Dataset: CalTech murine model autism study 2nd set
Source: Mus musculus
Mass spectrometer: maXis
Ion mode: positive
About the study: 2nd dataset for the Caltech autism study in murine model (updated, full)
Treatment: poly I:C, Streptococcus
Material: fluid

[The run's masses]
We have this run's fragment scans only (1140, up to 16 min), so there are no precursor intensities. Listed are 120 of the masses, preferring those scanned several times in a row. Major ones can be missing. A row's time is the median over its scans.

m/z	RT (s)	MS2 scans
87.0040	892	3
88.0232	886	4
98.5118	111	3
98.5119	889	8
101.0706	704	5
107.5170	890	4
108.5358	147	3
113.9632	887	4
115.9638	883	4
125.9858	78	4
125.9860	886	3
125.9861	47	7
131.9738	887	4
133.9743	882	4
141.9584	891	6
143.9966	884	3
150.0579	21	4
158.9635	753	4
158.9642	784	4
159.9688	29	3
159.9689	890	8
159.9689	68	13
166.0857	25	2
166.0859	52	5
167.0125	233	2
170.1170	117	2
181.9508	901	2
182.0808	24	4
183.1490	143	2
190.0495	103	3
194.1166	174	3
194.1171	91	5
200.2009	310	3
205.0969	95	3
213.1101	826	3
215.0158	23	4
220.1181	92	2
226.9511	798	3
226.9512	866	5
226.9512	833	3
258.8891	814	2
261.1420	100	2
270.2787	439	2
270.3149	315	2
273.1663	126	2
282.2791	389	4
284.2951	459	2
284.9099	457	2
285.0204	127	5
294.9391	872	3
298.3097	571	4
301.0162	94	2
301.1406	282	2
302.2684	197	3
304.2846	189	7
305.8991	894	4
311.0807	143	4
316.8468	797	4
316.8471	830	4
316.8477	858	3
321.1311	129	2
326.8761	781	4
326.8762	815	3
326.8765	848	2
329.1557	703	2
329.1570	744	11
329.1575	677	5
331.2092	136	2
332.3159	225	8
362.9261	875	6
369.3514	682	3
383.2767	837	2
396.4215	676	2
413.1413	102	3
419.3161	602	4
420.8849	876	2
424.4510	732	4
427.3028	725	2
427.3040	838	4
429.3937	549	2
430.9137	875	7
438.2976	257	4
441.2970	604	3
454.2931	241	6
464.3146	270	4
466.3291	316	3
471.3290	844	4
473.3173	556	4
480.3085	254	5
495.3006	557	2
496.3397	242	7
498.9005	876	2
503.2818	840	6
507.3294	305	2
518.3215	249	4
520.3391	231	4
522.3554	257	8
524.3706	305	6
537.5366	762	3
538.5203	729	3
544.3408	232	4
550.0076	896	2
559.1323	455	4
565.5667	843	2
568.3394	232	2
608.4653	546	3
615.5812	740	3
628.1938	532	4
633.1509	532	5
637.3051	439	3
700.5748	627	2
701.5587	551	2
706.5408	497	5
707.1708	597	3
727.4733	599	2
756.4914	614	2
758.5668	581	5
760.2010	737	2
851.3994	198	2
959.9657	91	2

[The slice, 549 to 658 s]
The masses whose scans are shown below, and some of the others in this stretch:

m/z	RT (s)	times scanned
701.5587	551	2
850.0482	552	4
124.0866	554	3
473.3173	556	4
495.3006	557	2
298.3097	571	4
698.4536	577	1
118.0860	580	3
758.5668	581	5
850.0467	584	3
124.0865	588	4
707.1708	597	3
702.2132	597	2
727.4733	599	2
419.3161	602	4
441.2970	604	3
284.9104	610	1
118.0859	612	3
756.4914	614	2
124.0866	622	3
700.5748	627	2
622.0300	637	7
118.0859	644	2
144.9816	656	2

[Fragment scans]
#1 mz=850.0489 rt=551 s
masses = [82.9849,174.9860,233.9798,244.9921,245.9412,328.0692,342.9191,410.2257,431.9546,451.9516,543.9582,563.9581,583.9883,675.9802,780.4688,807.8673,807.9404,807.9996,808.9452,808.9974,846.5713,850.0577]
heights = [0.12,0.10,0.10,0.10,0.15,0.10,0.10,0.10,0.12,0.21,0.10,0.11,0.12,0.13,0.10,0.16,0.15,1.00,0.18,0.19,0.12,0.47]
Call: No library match. No formula scored well. Precursor loses C3H6 to 807.9996.

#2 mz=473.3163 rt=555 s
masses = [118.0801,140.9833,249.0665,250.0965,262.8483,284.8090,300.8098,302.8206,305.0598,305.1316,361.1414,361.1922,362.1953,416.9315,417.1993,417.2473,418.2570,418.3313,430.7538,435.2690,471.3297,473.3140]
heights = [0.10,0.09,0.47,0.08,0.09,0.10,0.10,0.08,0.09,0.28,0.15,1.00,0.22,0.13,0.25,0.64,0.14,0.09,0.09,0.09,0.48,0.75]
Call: Best ion formula, uncertain: C31H41N2O2+. Much of the strong signal is not assigned to this ion.

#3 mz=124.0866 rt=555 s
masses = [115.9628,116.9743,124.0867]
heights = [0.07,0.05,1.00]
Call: Best ion formula, uncertain: C6H10N3+. This scan alone may not settle the call.

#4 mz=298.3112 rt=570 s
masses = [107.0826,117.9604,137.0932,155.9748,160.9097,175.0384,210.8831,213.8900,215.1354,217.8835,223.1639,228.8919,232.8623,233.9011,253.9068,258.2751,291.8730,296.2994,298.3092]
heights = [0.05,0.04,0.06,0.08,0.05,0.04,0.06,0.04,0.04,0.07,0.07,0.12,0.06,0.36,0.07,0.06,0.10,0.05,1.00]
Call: Best ion formula, uncertain: C19H40NO+.

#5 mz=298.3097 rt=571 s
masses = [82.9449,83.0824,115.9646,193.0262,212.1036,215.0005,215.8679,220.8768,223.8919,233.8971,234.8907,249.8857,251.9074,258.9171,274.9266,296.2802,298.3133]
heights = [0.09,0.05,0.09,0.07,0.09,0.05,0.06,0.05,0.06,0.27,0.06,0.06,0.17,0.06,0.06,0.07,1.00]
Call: Best ion formula, uncertain: C19H40NO+. This scan alone may not settle the call.

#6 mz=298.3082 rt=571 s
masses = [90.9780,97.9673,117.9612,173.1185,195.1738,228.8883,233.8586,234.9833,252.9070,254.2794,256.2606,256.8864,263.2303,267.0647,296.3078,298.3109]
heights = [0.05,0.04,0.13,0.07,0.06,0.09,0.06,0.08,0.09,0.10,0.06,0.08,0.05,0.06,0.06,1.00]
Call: Best ion formula, uncertain: C19H40NO+. This scan alone may not settle the call.

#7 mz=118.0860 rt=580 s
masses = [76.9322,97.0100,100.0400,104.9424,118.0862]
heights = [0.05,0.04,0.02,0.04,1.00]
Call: Best ion formula, uncertain: C5H12NO2+.

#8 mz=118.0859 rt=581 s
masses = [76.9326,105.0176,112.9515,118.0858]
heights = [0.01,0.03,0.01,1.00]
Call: Best ion formula, uncertain: C5H12NO2+.

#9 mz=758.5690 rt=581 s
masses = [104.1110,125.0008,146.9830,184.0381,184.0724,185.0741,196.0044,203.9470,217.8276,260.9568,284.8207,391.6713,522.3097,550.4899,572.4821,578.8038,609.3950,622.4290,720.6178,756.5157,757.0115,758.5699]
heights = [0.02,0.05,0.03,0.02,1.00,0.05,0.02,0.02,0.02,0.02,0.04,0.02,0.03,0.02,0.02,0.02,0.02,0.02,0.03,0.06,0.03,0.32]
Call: Tentatively the lipid PC 34:2 (C42H80NO8P, [M+H]+).
Peaks:
  125.0008 C2H6O4P+
  184.0724 C5H15NO4P+
  758.5699 C42H81NO8P+ precursor

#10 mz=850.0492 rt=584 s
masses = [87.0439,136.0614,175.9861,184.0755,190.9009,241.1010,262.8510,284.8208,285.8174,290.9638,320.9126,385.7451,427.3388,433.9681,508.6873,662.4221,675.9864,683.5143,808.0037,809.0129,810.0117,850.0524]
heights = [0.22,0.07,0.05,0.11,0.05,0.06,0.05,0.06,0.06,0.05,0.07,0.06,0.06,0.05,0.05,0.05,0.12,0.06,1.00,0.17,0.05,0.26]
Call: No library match. No formula scored well. Precursor loses C3H6 to 808.0037.

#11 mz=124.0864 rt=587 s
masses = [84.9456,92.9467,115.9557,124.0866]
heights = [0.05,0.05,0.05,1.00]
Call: Best ion formula, uncertain: C6H10N3+.

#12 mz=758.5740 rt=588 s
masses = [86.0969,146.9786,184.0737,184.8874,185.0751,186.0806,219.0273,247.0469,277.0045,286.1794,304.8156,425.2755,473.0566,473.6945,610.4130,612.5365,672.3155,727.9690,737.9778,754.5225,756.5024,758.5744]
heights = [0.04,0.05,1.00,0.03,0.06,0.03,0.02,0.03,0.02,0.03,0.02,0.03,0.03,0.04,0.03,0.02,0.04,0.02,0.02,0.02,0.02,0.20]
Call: C42H81NO8P+; most likely C42H80NO8P as [M+H]+. No structure assigned. Class: Glycerophospholipids.
Peaks:
  86.0969 C5H12N+
  184.0737 C5H15NO4P+
  758.5744 C42H81NO8P+ precursor

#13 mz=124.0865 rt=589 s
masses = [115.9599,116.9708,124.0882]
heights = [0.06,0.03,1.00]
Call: Best ion formula, uncertain: C6H10N3+. This scan alone may not settle the call.

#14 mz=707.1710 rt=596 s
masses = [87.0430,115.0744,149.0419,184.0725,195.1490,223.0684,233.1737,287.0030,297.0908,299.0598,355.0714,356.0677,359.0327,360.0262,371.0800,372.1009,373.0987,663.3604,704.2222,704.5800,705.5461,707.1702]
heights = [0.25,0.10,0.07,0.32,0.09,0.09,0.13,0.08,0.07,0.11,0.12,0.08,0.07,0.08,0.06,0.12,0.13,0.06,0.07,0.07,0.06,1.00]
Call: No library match. No formula scored well.

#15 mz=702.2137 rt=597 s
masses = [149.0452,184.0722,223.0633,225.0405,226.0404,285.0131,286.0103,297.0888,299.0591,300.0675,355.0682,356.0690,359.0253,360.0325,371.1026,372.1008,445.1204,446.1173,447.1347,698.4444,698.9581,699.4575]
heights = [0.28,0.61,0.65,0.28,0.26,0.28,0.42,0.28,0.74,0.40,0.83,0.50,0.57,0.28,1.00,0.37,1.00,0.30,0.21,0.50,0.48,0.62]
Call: Reads as siloxane background ion. This scan alone may not settle the call.

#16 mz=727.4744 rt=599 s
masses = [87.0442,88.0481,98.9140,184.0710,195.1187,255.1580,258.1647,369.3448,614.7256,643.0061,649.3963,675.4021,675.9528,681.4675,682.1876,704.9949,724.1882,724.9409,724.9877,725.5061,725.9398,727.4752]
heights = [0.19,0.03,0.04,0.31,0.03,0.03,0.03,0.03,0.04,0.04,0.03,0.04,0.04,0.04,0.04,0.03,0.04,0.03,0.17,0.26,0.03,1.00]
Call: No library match. No formula scored well. Precursor loses CH2O2 to 681.4675.

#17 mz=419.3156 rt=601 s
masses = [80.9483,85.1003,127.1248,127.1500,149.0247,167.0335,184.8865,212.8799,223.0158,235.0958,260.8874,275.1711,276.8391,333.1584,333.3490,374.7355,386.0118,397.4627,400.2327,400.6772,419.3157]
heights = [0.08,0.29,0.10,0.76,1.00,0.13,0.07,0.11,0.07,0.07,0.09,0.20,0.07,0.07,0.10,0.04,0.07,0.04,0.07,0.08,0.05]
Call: [M+H]+ of C26H42O4; a weak lead is Diisononyl phthalate, CC(C)CCCCCCOC(=O)c1ccccc1C(=O)OCCCCCCC(C)C or something close to it. Class: Benzene and substituted derivatives. This scan alone may not settle the call.
Structure candidates for C26H42O4 [M+H]+, most likely first:
  0.39 Diisononyl phthalate, CC(C)CCCCCCOC(=O)c1ccccc1C(=O)OCCCCCCC(C)C
  0.06 Bis(3,5,5-trimethylhexyl) phthalate, CC(CCOC(=O)c1ccccc1C(=O)OCCC(C)CC(C)(C)C)CC(C)(C)C
  0.03 Di(2,6-dimethyl-4-heptyl) phthalate, CC(C)CC(CC(C)C)OC(=O)c1ccccc1C(=O)OC(CC(C)C)CC(C)C
  0.03 bis(4,6-dimethylheptyl) benzene-1,2-dicarboxylate, CC(C)CC(C)CCCOC(=O)c1ccccc1C(=O)OCCCC(C)CC(C)C
  0.49 other
Peaks:
  85.1003 C6H13+
  149.0247 C8H5O3+
  167.0335 C8H7O4+
  235.0958 C13H15O4+
  419.3157 C26H43O4+ precursor

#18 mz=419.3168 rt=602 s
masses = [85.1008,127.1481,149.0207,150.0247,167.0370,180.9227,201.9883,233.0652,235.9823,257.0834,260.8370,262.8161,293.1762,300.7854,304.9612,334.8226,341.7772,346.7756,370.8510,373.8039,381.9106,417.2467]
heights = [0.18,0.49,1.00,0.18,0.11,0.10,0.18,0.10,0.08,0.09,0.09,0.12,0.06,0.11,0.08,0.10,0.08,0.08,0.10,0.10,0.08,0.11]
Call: C26H43O4+; most likely C26H42O4 as [M+H]+. No structure assigned. Much of the strong signal is not assigned to this ion.

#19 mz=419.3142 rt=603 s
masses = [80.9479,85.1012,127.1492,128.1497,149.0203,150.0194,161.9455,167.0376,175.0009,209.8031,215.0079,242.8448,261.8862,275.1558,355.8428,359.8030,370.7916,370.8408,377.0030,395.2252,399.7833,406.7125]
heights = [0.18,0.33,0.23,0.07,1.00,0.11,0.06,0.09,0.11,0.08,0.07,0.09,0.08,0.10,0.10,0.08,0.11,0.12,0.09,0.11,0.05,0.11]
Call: C26H43O4+; most likely C26H42O4 as [M+H]+. No structure assigned. Much of the strong signal is not assigned to this ion.

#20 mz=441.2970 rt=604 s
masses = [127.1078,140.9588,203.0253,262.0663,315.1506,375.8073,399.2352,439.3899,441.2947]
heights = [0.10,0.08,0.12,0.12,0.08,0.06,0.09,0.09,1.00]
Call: Appears at about the same time as scan 17, and together they fit one molecule, C26H42O4, as [M+H]+ there and [M+Na]+ here. So this ion is probably C26H42NaO4+.

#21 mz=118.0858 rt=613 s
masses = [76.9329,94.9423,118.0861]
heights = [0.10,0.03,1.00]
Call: Best ion formula, uncertain: C5H12NO2+. This scan alone may not settle the call.

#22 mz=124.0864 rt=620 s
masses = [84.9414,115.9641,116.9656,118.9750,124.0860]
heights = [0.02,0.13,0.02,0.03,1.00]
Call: Best ion formula, uncertain: C6H10N3+.

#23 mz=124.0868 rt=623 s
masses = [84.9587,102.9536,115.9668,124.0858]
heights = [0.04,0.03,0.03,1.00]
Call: C6H10N3+; most likely C6H9N3 as [M+H]+. No structure assigned.

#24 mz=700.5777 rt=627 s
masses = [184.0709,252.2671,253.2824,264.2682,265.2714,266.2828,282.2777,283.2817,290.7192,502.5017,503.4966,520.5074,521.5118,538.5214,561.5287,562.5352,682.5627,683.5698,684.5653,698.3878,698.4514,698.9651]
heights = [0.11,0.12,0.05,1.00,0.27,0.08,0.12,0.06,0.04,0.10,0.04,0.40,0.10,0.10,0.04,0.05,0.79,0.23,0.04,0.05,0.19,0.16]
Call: C40H78NO8+; most likely C40H77NO8 as [M+H]+. No structure assigned. Class: Sphingolipids.
Peaks:
  252.2671 C17H34N+
  264.2682 C18H34N+
  266.2828 C18H36N+
  282.2777 C18H36NO+
  502.5017 C34H64NO+
  520.5074 C34H66NO2+
  538.5214 C34H68NO3+
  682.5627 C40H76NO7+ (H2O lost)

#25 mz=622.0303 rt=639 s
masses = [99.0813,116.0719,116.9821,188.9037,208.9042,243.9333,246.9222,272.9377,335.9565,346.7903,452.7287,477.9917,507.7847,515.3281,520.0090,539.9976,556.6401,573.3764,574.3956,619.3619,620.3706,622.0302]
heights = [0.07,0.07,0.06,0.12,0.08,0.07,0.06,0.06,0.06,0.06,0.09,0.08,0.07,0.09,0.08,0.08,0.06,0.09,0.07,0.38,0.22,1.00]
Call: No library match. No formula scored well.

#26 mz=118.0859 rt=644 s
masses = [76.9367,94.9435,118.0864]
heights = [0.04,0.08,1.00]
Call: Best ion formula, uncertain: C5H12NO2+. This scan alone may not settle the call.

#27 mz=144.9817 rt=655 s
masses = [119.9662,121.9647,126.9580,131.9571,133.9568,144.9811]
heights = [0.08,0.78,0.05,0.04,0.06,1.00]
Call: The ion is C2H7ClO3P+.

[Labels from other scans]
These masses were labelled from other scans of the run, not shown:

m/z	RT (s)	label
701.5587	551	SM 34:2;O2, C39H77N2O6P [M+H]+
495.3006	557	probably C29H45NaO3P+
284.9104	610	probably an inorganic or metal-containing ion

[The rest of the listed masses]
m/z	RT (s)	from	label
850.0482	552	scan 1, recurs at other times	not assigned (perhaps background, or a peak's tail)
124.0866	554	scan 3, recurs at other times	tentatively C6H10N3+ (perhaps background, or a peak's tail)
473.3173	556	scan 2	tentatively C31H41N2O2+ (the spectrum may be mixed)
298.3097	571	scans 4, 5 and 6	tentatively C19H40NO+
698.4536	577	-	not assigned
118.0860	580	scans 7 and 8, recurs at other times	tentatively C5H12NO2+ (perhaps background, or a peak's tail)
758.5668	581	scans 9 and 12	tentatively PC 34:2, C42H80NO8P [M+H]+
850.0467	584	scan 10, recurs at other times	not assigned (perhaps background, or a peak's tail)
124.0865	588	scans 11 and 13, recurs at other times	tentatively C6H10N3+ (perhaps background, or a peak's tail)
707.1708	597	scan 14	not assigned
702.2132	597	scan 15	probably a siloxane background ion
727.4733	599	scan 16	not assigned
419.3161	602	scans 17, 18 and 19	tentatively Diisononyl phthalate or an isomer, C26H42O4 [M+H]+, usually a lab contaminant
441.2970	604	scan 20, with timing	probably [M+Na]+ of the molecule that gives 419.3161 (tentatively Diisononyl phthalate or an isomer), usually a lab contaminant
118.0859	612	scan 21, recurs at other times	tentatively C5H12NO2+ (perhaps background, or a peak's tail)
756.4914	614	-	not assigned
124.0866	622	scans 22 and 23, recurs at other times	probably C6H9N3 [M+H]+ (perhaps background, or a peak's tail)
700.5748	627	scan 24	probably C40H77NO8 [M+H]+
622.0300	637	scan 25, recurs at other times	not assigned (perhaps background, or a peak's tail)
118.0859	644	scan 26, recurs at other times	tentatively C5H12NO2+ (perhaps background, or a peak's tail)
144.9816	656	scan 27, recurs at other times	probably C2H7ClO3P+ (perhaps background, or a peak's tail)

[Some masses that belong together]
- At 602 s, 2 masses probably come from one molecule, tentatively Diisononyl phthalate or an isomer (C26H42O4), usually a lab contaminant: 419.3161 [M+H]+ and 441.2970 [M+Na]+.